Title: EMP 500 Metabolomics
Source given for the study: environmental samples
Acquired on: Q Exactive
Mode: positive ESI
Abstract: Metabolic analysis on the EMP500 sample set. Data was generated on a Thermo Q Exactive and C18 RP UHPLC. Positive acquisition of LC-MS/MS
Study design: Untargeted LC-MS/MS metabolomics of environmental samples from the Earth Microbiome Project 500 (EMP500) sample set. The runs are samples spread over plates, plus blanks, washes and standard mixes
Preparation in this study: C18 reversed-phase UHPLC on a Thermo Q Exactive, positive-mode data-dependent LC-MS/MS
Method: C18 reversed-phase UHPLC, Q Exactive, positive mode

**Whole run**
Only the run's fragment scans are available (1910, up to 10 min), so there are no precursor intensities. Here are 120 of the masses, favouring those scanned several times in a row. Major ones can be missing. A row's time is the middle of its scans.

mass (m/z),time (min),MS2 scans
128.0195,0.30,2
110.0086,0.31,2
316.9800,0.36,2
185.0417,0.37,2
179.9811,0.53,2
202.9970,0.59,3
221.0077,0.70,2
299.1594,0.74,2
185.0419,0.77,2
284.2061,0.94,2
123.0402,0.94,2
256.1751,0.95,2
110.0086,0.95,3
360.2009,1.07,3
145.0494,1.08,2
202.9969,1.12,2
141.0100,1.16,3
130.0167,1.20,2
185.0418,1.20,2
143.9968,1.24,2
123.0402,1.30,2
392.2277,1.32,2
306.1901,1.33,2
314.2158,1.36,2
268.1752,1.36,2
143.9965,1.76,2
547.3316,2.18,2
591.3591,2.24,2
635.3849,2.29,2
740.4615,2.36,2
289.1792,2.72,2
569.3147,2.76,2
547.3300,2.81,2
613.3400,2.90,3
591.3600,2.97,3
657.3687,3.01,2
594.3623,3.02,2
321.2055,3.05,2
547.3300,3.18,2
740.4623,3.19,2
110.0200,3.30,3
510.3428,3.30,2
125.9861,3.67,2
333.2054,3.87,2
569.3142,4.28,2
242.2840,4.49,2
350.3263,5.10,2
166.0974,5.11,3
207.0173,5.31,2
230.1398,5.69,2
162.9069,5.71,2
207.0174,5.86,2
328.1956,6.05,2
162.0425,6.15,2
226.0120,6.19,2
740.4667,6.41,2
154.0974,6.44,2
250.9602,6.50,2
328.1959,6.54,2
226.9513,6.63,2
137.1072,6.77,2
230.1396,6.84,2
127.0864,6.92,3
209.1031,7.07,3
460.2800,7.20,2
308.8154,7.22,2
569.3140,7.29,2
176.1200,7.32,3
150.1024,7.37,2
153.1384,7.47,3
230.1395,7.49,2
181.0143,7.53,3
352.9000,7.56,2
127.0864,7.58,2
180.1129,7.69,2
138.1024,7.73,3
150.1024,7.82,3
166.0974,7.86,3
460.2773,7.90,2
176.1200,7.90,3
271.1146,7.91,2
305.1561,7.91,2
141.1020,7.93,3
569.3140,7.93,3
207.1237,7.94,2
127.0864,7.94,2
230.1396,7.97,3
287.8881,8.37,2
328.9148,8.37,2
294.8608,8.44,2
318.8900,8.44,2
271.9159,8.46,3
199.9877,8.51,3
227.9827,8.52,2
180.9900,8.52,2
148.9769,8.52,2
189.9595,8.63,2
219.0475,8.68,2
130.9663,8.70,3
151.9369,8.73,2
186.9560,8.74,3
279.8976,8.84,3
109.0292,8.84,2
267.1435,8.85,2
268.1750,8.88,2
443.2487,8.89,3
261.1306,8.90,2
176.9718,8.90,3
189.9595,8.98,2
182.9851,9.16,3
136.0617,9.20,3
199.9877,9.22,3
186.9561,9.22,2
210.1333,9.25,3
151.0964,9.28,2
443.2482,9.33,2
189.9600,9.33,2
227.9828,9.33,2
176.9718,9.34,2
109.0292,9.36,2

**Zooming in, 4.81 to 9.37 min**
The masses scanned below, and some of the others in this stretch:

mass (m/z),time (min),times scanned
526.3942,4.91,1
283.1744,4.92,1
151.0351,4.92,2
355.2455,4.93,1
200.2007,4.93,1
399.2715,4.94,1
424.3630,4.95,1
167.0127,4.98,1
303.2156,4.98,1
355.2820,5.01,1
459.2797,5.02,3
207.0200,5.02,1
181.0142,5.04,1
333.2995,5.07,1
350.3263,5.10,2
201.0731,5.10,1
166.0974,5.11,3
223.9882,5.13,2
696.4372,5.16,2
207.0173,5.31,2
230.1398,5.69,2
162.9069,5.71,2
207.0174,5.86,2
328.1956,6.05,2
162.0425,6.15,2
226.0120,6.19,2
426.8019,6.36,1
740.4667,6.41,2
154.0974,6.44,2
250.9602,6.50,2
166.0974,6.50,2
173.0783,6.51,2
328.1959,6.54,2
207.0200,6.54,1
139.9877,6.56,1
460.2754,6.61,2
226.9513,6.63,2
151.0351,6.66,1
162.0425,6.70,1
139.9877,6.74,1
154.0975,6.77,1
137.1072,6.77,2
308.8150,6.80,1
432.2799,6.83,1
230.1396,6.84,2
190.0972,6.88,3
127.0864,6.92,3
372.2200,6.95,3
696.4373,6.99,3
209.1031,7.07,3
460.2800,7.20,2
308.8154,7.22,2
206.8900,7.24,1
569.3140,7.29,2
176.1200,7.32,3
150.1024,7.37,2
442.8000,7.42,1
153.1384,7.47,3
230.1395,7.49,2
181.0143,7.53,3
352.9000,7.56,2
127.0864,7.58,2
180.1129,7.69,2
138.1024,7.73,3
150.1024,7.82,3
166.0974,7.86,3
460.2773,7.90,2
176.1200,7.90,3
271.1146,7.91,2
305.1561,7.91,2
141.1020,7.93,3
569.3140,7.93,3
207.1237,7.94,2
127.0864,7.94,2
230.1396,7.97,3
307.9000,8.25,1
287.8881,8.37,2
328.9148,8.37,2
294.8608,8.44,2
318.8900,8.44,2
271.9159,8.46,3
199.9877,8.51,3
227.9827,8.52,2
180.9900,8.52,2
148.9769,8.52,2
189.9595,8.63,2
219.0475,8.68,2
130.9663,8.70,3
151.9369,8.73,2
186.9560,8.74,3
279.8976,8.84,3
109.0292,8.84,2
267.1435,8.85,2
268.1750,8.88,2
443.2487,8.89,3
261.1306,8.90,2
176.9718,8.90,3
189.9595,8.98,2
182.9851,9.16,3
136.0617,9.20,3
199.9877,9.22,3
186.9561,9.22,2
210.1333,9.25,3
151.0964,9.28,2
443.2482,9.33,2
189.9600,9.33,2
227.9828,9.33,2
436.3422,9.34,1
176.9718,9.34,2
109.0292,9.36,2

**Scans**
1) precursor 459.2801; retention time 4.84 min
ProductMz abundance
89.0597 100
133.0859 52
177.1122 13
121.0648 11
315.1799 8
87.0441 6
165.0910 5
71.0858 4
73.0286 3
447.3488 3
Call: Tentatively decaethylene glycol, OCCOCCOCCOCCOCCOCCOCCOCCOCCOCCO (C20H42O11, [M+H]+). Estimated probability 0.65. Likely class: Organooxygen compounds.
Ranked candidates for C20H42O11 [M+H]+:
- decaethylene glycol, OCCOCCOCCOCCOCCOCCOCCOCCOCCOCCO: 0.65
- not listed: 0.35

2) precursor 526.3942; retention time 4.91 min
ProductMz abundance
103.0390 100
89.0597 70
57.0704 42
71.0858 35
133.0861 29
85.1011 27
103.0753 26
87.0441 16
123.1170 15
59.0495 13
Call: Tentatively CCCCCCCCCCCCOCCOCCOCCOCCOCCOCCOCC(=O)O or a related isomer (C26H52O9, [M+NH4]+). Estimated probability 0.62. Likely class: Carboxylic acids and derivatives.

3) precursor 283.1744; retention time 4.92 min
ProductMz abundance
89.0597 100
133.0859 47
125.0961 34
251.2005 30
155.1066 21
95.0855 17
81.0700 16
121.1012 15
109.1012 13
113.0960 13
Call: Assigned ions: 155.1066 C9H15O2+, 125.0961 C8H13O+, 95.0855 C7H11+, 89.0597 C4H9O2+. Tentatively Hexaethylene glycol, OCCOCCOCCOCCOCCOCCO (C12H26O7, [M+H]+). Estimated probability 0.58.
Ranked candidates for C12H26O7 [M+H]+:
- Hexaethylene glycol, OCCOCCOCCOCCOCCOCCO: 0.58
- not listed: 0.42

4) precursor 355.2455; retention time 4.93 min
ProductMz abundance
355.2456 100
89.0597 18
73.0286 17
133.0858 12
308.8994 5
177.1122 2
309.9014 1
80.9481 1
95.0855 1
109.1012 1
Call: Small ions: 109.1012 C8H13+, 95.0855 C7H11+, 89.0597 C4H9O2+, 73.0286 C3H5O2+. Possible markers: 89.0597 (polyethylene glycol unit). Candidate ion formulas, none certain: C18H36NaO5+, score 0.18. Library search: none.

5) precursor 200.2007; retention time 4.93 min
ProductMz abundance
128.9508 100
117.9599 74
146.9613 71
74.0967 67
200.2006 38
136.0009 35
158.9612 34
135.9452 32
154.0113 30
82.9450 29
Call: Tentative composition C12H26NO+. Some main peaks are unassigned, so the spectrum may be mixed.

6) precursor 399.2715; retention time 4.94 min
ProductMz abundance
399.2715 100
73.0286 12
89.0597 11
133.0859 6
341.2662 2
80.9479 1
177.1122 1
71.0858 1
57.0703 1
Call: Tentative composition C20H40NaO6+. This ion alone may not settle the call. Estimated probability 0.79.

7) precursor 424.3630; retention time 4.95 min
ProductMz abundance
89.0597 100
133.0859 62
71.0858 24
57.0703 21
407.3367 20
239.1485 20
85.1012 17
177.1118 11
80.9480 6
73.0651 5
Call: Neutral losses: NH3 to 407.3367. Assigned ions: 71.0858 C5H11+, 57.0703 C4H9+. Tentatively Laureth-5, CCCCCCCCCCCCOCCOCCOCCOCCOCCO or a related isomer (C22H46O6, [M+NH4]+). Estimated probability 0.69. Likely class: Organooxygen compounds.

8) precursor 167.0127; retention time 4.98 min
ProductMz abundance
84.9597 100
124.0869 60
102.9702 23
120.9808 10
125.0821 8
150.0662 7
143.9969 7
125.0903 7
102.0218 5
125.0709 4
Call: Probably not a sample metabolite as such: calcium adduct ion, CaC5H7N2O2+. Estimated probability 0.89.

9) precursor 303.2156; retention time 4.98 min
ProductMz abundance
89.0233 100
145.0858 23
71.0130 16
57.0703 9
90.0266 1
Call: Peaks explained: 145.0858 C7H13O3+, 89.0233 C3H5O3+. Tentatively dibutyl 2-butoxybutanedioate, CCCCOC(=O)CC(OCCCC)C(=O)OCCCC (C16H30O5, [M+H]+). Estimated probability 0.60.
Ranked candidates for C16H30O5 [M+H]+:
- dibutyl 2-butoxybutanedioate, CCCCOC(=O)CC(OCCCC)C(=O)OCCCC: 0.60
- bis(2-methylpropyl) 2-(2-methylpropoxy)butanedioate, CC(C)COC(=O)CC(OCC(C)C)C(=O)OCC(C)C: 0.09
- not listed: 0.31

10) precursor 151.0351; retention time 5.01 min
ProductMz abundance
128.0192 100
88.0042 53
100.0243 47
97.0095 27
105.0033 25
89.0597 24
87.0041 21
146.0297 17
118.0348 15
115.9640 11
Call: Probably not a sample metabolite as such: magnesium adduct ion, MgC5H7N2O2+. This scan alone may not settle the call. Estimated probability 0.80.

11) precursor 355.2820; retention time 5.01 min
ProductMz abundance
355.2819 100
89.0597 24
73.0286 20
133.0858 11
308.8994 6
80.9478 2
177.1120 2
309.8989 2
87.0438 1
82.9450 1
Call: Ion C19H40NaO4+, likely [M+Na]+ of C19H40O4; structure open. This ion alone may not settle the call. Estimated probability 0.74.

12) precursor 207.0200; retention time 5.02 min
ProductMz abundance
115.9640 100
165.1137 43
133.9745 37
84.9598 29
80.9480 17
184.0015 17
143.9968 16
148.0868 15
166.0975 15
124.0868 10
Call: Reads as inorganic or metal-containing ion. This scan alone may not settle the call. Estimated probability 0.78.

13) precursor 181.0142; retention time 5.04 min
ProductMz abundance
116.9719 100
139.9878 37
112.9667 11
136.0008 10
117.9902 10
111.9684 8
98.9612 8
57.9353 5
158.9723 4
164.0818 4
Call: Reads as inorganic or metal-containing ion. This scan alone may not settle the call. Estimated probability 0.78.

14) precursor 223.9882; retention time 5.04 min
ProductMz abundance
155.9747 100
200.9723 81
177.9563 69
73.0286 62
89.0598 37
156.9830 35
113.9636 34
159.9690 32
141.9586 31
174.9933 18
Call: Reads as inorganic or metal-containing ion. Estimated probability 0.80.

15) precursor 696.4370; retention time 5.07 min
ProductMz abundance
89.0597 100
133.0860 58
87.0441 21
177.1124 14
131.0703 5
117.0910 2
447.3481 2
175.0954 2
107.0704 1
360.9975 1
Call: Assigned product ions: 89.0597 C4H9O2+, 87.0441 C4H7O2+. Likely HO-PEG15-OH, OCCOCCOCCOCCOCCOCCOCCOCCOCCOCCOCCOCCOCCOCCOCCO (C30H62O16, [M+NH4]+). Estimated probability 0.89. Likely class: Organooxygen compounds.
Ranked candidates for C30H62O16 [M+NH4]+:
- HO-PEG15-OH, OCCOCCOCCOCCOCCOCCOCCOCCOCCOCCOCCOCCOCCOCCOCCO: 0.89
- not listed: 0.11

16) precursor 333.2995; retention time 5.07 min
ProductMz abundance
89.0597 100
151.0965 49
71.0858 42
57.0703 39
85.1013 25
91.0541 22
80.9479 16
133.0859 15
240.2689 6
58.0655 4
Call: Appears at about the same time as scan 11, and together they fit one molecule, C19H40O4, as [M+Na]+ there and [M+H]+ here. Fragments: 151.0965 C6H15O4+, 85.1013 C6H13+, 71.0858 C5H11+, 57.0703 C4H9+. Tentatively 2-[2-(2-tridecoxyethoxy)ethoxy]ethanol, CCCCCCCCCCCCCOCCOCCOCCO or a related isomer (C19H40O4, [M+H]+). Estimated probability 0.56. Likely class: Organooxygen compounds.

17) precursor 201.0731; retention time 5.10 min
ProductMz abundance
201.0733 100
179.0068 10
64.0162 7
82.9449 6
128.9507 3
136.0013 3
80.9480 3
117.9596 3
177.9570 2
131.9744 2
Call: Reads as inorganic or metal-containing ion. This scan alone may not settle the call. Estimated probability 0.78.

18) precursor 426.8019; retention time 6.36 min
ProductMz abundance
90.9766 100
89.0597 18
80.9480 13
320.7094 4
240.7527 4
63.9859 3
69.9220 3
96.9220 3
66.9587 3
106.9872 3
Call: Reads as inorganic or metal-containing ion. Estimated probability 0.80.

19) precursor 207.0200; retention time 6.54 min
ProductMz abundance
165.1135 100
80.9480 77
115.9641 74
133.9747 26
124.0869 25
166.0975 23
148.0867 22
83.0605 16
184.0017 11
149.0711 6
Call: No formula scored well. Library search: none.

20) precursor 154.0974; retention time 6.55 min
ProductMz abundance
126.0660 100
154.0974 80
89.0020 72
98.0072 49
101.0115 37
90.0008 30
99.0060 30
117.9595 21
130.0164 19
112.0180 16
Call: Neutral losses: C2H4 to 126.0660. Ion C7H12N3O+, likely [M+H]+ of C7H11N3O; structure open. Some main peaks are unassigned, so the spectrum may be mixed.

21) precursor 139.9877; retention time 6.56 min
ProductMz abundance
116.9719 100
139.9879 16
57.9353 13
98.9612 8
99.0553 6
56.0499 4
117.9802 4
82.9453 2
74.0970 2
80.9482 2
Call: Reads as inorganic or metal-containing ion. This scan alone may not settle the call. Estimated probability 0.78.

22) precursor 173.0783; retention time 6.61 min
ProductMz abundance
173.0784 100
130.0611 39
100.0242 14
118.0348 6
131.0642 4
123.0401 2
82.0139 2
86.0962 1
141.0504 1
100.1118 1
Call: Tentative composition C6H14NaO4+. This ion alone may not settle the call.

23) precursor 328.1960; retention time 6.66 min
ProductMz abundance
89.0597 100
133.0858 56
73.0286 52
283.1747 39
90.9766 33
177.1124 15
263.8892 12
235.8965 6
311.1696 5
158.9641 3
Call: Neutral losses: CH3NO to 283.1747. Likely O=COCCOCCOCCOCCOCCOCCO (C13H26O8, [M+NH4]+). Estimated probability 0.74.
Ranked candidates for C13H26O8 [M+NH4]+:
- O=COCCOCCOCCOCCOCCOCCO: 0.74
- not listed: 0.26

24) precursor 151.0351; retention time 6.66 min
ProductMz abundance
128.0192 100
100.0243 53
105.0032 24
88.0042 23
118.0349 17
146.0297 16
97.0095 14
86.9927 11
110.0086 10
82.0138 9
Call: Probably not a sample metabolite as such: magnesium adduct ion, MgC5H7N2O2+. Estimated probability 0.81.

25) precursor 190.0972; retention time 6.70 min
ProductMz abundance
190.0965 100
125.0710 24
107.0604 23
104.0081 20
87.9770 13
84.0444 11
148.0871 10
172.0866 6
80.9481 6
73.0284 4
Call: Neutral losses: H2O to 172.0866, C2H2O to 148.0871. Fragment formulas: 172.0866 C10H10N3+, 148.0871 C8H10N3+, 125.0710 C6H9N2O+, 107.0604 C6H7N2+, 84.0444 C4H6NO+. Tentative composition C10H12N3O+. Estimated probability 0.66.
Ranked candidates for C10H11N3O [M+H]+:
- Cc1cc(C)n2c(=O)cc(C)nc2n1 (in silico): 0.11
- not listed: 0.89

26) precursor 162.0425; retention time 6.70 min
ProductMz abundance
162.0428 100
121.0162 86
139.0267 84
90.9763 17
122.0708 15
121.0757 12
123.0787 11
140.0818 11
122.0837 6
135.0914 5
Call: Composition C6H9KN3+; not identified further. This ion alone may not settle the call.

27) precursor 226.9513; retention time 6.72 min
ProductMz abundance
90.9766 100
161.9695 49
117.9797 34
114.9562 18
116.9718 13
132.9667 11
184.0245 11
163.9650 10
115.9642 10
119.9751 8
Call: Reads as salt cluster ion. Estimated probability 0.80.

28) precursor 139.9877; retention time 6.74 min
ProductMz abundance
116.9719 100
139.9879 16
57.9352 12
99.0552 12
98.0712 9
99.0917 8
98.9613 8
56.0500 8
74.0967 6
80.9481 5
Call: Probably not a sample metabolite as such: nickel adduct ion, NiC4H6N2+. Estimated probability 0.60.

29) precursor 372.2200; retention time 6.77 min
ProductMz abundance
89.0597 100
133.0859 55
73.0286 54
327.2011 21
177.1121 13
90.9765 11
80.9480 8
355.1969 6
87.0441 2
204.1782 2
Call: Small ions: 89.0597 C4H9O2+, 73.0286 C3H5O2+. Possible markers: 89.0597 (polyethylene glycol unit). Candidate ion formulas, none certain: C19H34NO4S+, score 0.74. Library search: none.

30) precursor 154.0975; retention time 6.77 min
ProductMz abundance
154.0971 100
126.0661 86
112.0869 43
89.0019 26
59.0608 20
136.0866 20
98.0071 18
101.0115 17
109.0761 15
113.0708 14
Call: Neutral losses: H2O to 136.0866, C2H4 to 126.0661, C2H2O to 112.0869, CH3NO to 109.0761. Assigned product ions: 126.0661 C5H8N3O+, 112.0869 C5H10N3+, 59.0608 C2H7N2+. Ion C7H12N3O+, likely [M+H]+ of C7H11N3O; structure open. Estimated probability 0.85.
Ranked candidates for C7H11N3O [M+H]+:
- N-Acetylhistamine, CC(=O)NCCc1c[nH]cn1: 0.34
- not listed: 0.66

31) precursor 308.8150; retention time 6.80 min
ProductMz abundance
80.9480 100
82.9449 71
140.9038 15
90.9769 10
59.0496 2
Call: Reads as inorganic or metal-containing ion. Estimated probability 0.80.

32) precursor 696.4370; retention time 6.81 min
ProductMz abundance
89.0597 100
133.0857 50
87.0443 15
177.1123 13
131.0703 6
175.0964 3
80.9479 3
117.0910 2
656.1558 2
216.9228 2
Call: Fragments: 177.1123 C8H17O4+, 89.0597 C4H9O2+, 87.0443 C4H7O2+. Likely HO-PEG15-OH, OCCOCCOCCOCCOCCOCCOCCOCCOCCOCCOCCOCCOCCOCCOCCO (C30H62O16, [M+NH4]+). Estimated probability 0.89. Likely class: Organooxygen compounds.
Ranked candidates for C30H62O16 [M+NH4]+:
- HO-PEG15-OH, OCCOCCOCCOCCOCCOCCOCCOCCOCCOCCOCCOCCOCCOCCOCCO: 0.89
- not listed: 0.11

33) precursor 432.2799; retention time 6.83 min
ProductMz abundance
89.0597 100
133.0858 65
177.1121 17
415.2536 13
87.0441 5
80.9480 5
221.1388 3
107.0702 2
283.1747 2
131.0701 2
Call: Neutral losses: NH3 to 415.2536. Fragment formulas: 415.2536 C18H39O10+, 177.1121 C8H17O4+, 89.0597 C4H9O2+, 87.0441 C4H7O2+. Likely Nonaethylene glycol, OCCOCCOCCOCCOCCOCCOCCOCCOCCO (C18H38O10, [M+NH4]+). Estimated probability 0.88.
Ranked candidates for C18H38O10 [M+NH4]+:
- Nonaethylene glycol, OCCOCCOCCOCCOCCOCCOCCOCCOCCO: 0.88
- not listed: 0.12

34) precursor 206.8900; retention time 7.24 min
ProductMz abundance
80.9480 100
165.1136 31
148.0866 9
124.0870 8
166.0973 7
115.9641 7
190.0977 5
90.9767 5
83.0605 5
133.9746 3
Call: No formula scored well. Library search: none.

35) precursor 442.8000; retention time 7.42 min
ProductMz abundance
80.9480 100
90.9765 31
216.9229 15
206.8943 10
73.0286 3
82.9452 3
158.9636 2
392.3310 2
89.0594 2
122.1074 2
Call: Reads as inorganic or metal-containing ion. Estimated probability 0.80.

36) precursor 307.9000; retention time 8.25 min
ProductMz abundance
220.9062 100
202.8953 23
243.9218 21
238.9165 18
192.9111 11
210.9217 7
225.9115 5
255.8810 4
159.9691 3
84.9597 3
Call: Reads as inorganic or metal-containing ion. Estimated probability 0.80.

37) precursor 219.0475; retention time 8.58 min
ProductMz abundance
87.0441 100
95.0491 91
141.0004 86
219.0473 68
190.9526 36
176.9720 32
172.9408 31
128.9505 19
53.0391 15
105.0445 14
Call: Neutral losses: C6H6 to 141.0004. Assigned ions: 141.0004 C6H5O2S+, 95.0491 C6H7O+, 87.0441 C4H7O2+, 53.0391 C4H5+. Likely Diphenylsulfone, O=S(=O)(c1ccccc1)c1ccccc1 or a close isomer (C12H10O2S, [M+H]+). Estimated probability 0.77. Likely class: Benzene and substituted derivatives.
Ranked candidates for C12H10O2S [M+H]+:
- Diphenylsulfone, O=S(=O)(c1ccccc1)c1ccccc1: 0.43
- not listed: 0.57

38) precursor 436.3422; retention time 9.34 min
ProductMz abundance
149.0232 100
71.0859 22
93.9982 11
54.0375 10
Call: Peaks explained: 149.0232 C8H5O3+, 71.0859 C5H11+. Composition C26H46NO4+; not identified further. Estimated probability 0.97. Likely class: Benzene and substituted derivatives.
Ranked candidates for C26H42O4 [M+NH4]+:
- Dinonyl phthalate, CCCCCCCCCOC(=O)c1ccccc1C(=O)OCCCCCCCCC: 0.14
- 2-(6-ethylhexadecan-7-yloxycarbonyl)benzoic acid, CCCCCCCCCC(OC(=O)c1ccccc1C(=O)O)C(CC)CCCCC: 0.06
- Octyl decyl phthalate, CCCCCCCCCCOC(=O)c1ccccc1C(=O)OCCCCCCCC: 0.06
- 2-(5-ethylhexadecan-6-yloxycarbonyl)benzoic acid, CCCCCCCCCCC(OC(=O)c1ccccc1C(=O)O)C(CC)CCCC: 0.05
- 2-octadecoxycarbonylbenzoic acid, CCCCCCCCCCCCCCCCCCOC(=O)c1ccccc1C(=O)O: 0.05
- not listed: 0.64

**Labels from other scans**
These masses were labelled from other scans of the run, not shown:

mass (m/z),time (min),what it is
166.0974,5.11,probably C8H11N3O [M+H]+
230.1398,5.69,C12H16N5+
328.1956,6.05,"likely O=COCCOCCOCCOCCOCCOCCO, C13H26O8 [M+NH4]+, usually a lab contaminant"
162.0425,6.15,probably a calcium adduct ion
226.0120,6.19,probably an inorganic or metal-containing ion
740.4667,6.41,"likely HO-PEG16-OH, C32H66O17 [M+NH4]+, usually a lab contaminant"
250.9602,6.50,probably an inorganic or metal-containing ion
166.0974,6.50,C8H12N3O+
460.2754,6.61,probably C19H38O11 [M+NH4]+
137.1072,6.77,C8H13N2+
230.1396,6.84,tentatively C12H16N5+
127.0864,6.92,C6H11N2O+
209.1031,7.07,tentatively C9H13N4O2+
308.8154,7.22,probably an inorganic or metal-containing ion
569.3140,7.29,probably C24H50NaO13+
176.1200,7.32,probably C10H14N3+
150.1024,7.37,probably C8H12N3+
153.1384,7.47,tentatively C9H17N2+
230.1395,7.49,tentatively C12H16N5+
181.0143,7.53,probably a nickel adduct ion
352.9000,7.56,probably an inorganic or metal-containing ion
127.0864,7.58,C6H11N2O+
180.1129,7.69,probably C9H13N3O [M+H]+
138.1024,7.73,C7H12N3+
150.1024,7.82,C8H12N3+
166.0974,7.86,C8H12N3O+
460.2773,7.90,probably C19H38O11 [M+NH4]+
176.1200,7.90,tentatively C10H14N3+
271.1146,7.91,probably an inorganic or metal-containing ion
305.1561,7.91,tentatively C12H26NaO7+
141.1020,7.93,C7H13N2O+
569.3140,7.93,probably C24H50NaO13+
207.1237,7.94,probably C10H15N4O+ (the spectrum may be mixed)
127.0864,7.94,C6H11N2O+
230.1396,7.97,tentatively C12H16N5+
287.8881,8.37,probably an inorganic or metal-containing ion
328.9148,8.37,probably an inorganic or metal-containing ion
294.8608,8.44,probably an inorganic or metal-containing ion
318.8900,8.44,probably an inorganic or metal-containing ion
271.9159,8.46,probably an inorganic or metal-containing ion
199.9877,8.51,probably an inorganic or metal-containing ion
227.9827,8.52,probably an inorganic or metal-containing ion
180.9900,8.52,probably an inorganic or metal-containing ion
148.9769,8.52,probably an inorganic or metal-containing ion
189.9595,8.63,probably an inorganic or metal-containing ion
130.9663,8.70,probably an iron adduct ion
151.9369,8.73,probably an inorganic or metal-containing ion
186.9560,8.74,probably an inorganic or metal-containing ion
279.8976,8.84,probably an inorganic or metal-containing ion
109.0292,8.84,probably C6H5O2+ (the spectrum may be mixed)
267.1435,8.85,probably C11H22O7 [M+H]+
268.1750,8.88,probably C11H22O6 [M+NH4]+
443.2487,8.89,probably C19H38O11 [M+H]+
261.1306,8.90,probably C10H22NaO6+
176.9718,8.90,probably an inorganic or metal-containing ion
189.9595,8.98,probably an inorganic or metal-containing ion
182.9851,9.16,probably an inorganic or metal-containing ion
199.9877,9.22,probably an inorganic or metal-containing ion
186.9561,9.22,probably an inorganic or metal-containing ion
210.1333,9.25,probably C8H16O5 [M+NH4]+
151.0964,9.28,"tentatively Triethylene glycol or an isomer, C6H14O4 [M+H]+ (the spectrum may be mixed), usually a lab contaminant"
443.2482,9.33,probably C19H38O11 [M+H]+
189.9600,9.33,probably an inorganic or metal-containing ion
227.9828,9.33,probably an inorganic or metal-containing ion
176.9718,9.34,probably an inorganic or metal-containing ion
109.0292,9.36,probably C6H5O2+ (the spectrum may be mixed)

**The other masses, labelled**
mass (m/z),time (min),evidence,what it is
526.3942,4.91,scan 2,"tentatively CCCCCCCCCCCCOCCOCCOCCOCCOCCOCCOCC(=O)O or an isomer, C26H52O9 [M+NH4]+, usually a lab contaminant"
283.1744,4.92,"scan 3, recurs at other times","tentatively Hexaethylene glycol, C12H26O7 [M+H]+, usually a lab contaminant (perhaps background, or a peak's tail)"
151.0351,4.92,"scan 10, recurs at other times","probably a magnesium adduct ion (perhaps background, or a peak's tail)"
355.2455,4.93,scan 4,unknown
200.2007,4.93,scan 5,tentatively C12H26NO+ (the spectrum may be mixed)
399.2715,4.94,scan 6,tentatively C20H40NaO6+
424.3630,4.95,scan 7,"tentatively Laureth-5 or an isomer, C22H46O6 [M+NH4]+, usually a lab contaminant"
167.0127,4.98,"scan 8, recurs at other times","probably a calcium adduct ion (perhaps background, or a peak's tail)"
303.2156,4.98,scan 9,"tentatively dibutyl 2-butoxybutanedioate, C16H30O5 [M+H]+, usually a lab contaminant"
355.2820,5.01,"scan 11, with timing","probably [M+Na]+ of the molecule that gives 333.2995 (tentatively 2-[2-(2-tridecoxyethoxy)ethoxy]ethanol or an isomer), usually a lab contaminant"
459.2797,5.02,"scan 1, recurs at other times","tentatively decaethylene glycol, C20H42O11 [M+H]+, usually a lab contaminant (perhaps background, or a peak's tail)"
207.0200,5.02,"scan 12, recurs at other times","probably an inorganic or metal-containing ion (perhaps background, or a peak's tail)"
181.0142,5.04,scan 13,probably an inorganic or metal-containing ion
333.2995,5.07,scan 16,"tentatively 2-[2-(2-tridecoxyethoxy)ethoxy]ethanol or an isomer, C19H40O4 [M+H]+, usually a lab contaminant"
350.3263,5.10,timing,"probably [M+NH4]+ of the molecule that gives 333.2995 (tentatively 2-[2-(2-tridecoxyethoxy)ethoxy]ethanol or an isomer), usually a lab contaminant"
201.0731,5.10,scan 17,probably an inorganic or metal-containing ion
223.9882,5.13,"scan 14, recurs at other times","probably an inorganic or metal-containing ion (perhaps background, or a peak's tail)"
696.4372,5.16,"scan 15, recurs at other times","likely HO-PEG15-OH, C30H62O16 [M+NH4]+, usually a lab contaminant (perhaps background, or a peak's tail)"
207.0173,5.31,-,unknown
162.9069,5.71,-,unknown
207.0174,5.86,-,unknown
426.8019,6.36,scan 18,probably an inorganic or metal-containing ion
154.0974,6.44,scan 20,probably C7H11N3O [M+H]+ (the spectrum may be mixed)
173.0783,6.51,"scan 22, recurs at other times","tentatively C6H14NaO4+ (perhaps background, or a peak's tail)"
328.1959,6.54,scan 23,"likely O=COCCOCCOCCOCCOCCOCCO, C13H26O8 [M+NH4]+, usually a lab contaminant"
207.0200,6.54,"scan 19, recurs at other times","unknown (perhaps background, or a peak's tail)"
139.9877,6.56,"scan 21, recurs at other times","probably an inorganic or metal-containing ion (perhaps background, or a peak's tail)"
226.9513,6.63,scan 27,probably a salt cluster ion
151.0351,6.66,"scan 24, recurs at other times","probably a magnesium adduct ion (perhaps background, or a peak's tail)"
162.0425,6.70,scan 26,probably C6H9KN3+
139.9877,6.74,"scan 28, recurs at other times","probably a nickel adduct ion (perhaps background, or a peak's tail)"
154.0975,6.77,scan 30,probably C7H11N3O [M+H]+
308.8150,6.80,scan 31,probably an inorganic or metal-containing ion
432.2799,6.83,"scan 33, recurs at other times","likely Nonaethylene glycol, C18H38O10 [M+NH4]+, usually a lab contaminant (perhaps background, or a peak's tail)"
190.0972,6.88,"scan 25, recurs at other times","tentatively C10H12N3O+ (perhaps background, or a peak's tail)"
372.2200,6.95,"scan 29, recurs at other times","unknown (perhaps background, or a peak's tail)"
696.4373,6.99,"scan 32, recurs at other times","likely HO-PEG15-OH, C30H62O16 [M+NH4]+, usually a lab contaminant (perhaps background, or a peak's tail)"
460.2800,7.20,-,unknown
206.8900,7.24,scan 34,unknown
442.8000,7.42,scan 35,probably an inorganic or metal-containing ion
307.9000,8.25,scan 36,probably an inorganic or metal-containing ion
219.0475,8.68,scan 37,"likely Diphenylsulfone or an isomer, C12H10O2S [M+H]+, usually a lab contaminant"
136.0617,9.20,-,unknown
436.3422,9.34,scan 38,C26H46NO4+

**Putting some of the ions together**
- At 5.07 min, 3 masses probably come from one molecule, tentatively 2-[2-(2-tridecoxyethoxy)ethoxy]ethanol or an isomer (C19H40O4), usually a lab contaminant: 333.2995 [M+H]+, 355.2820 [M+Na]+ and 350.3263 [M+NH4]+.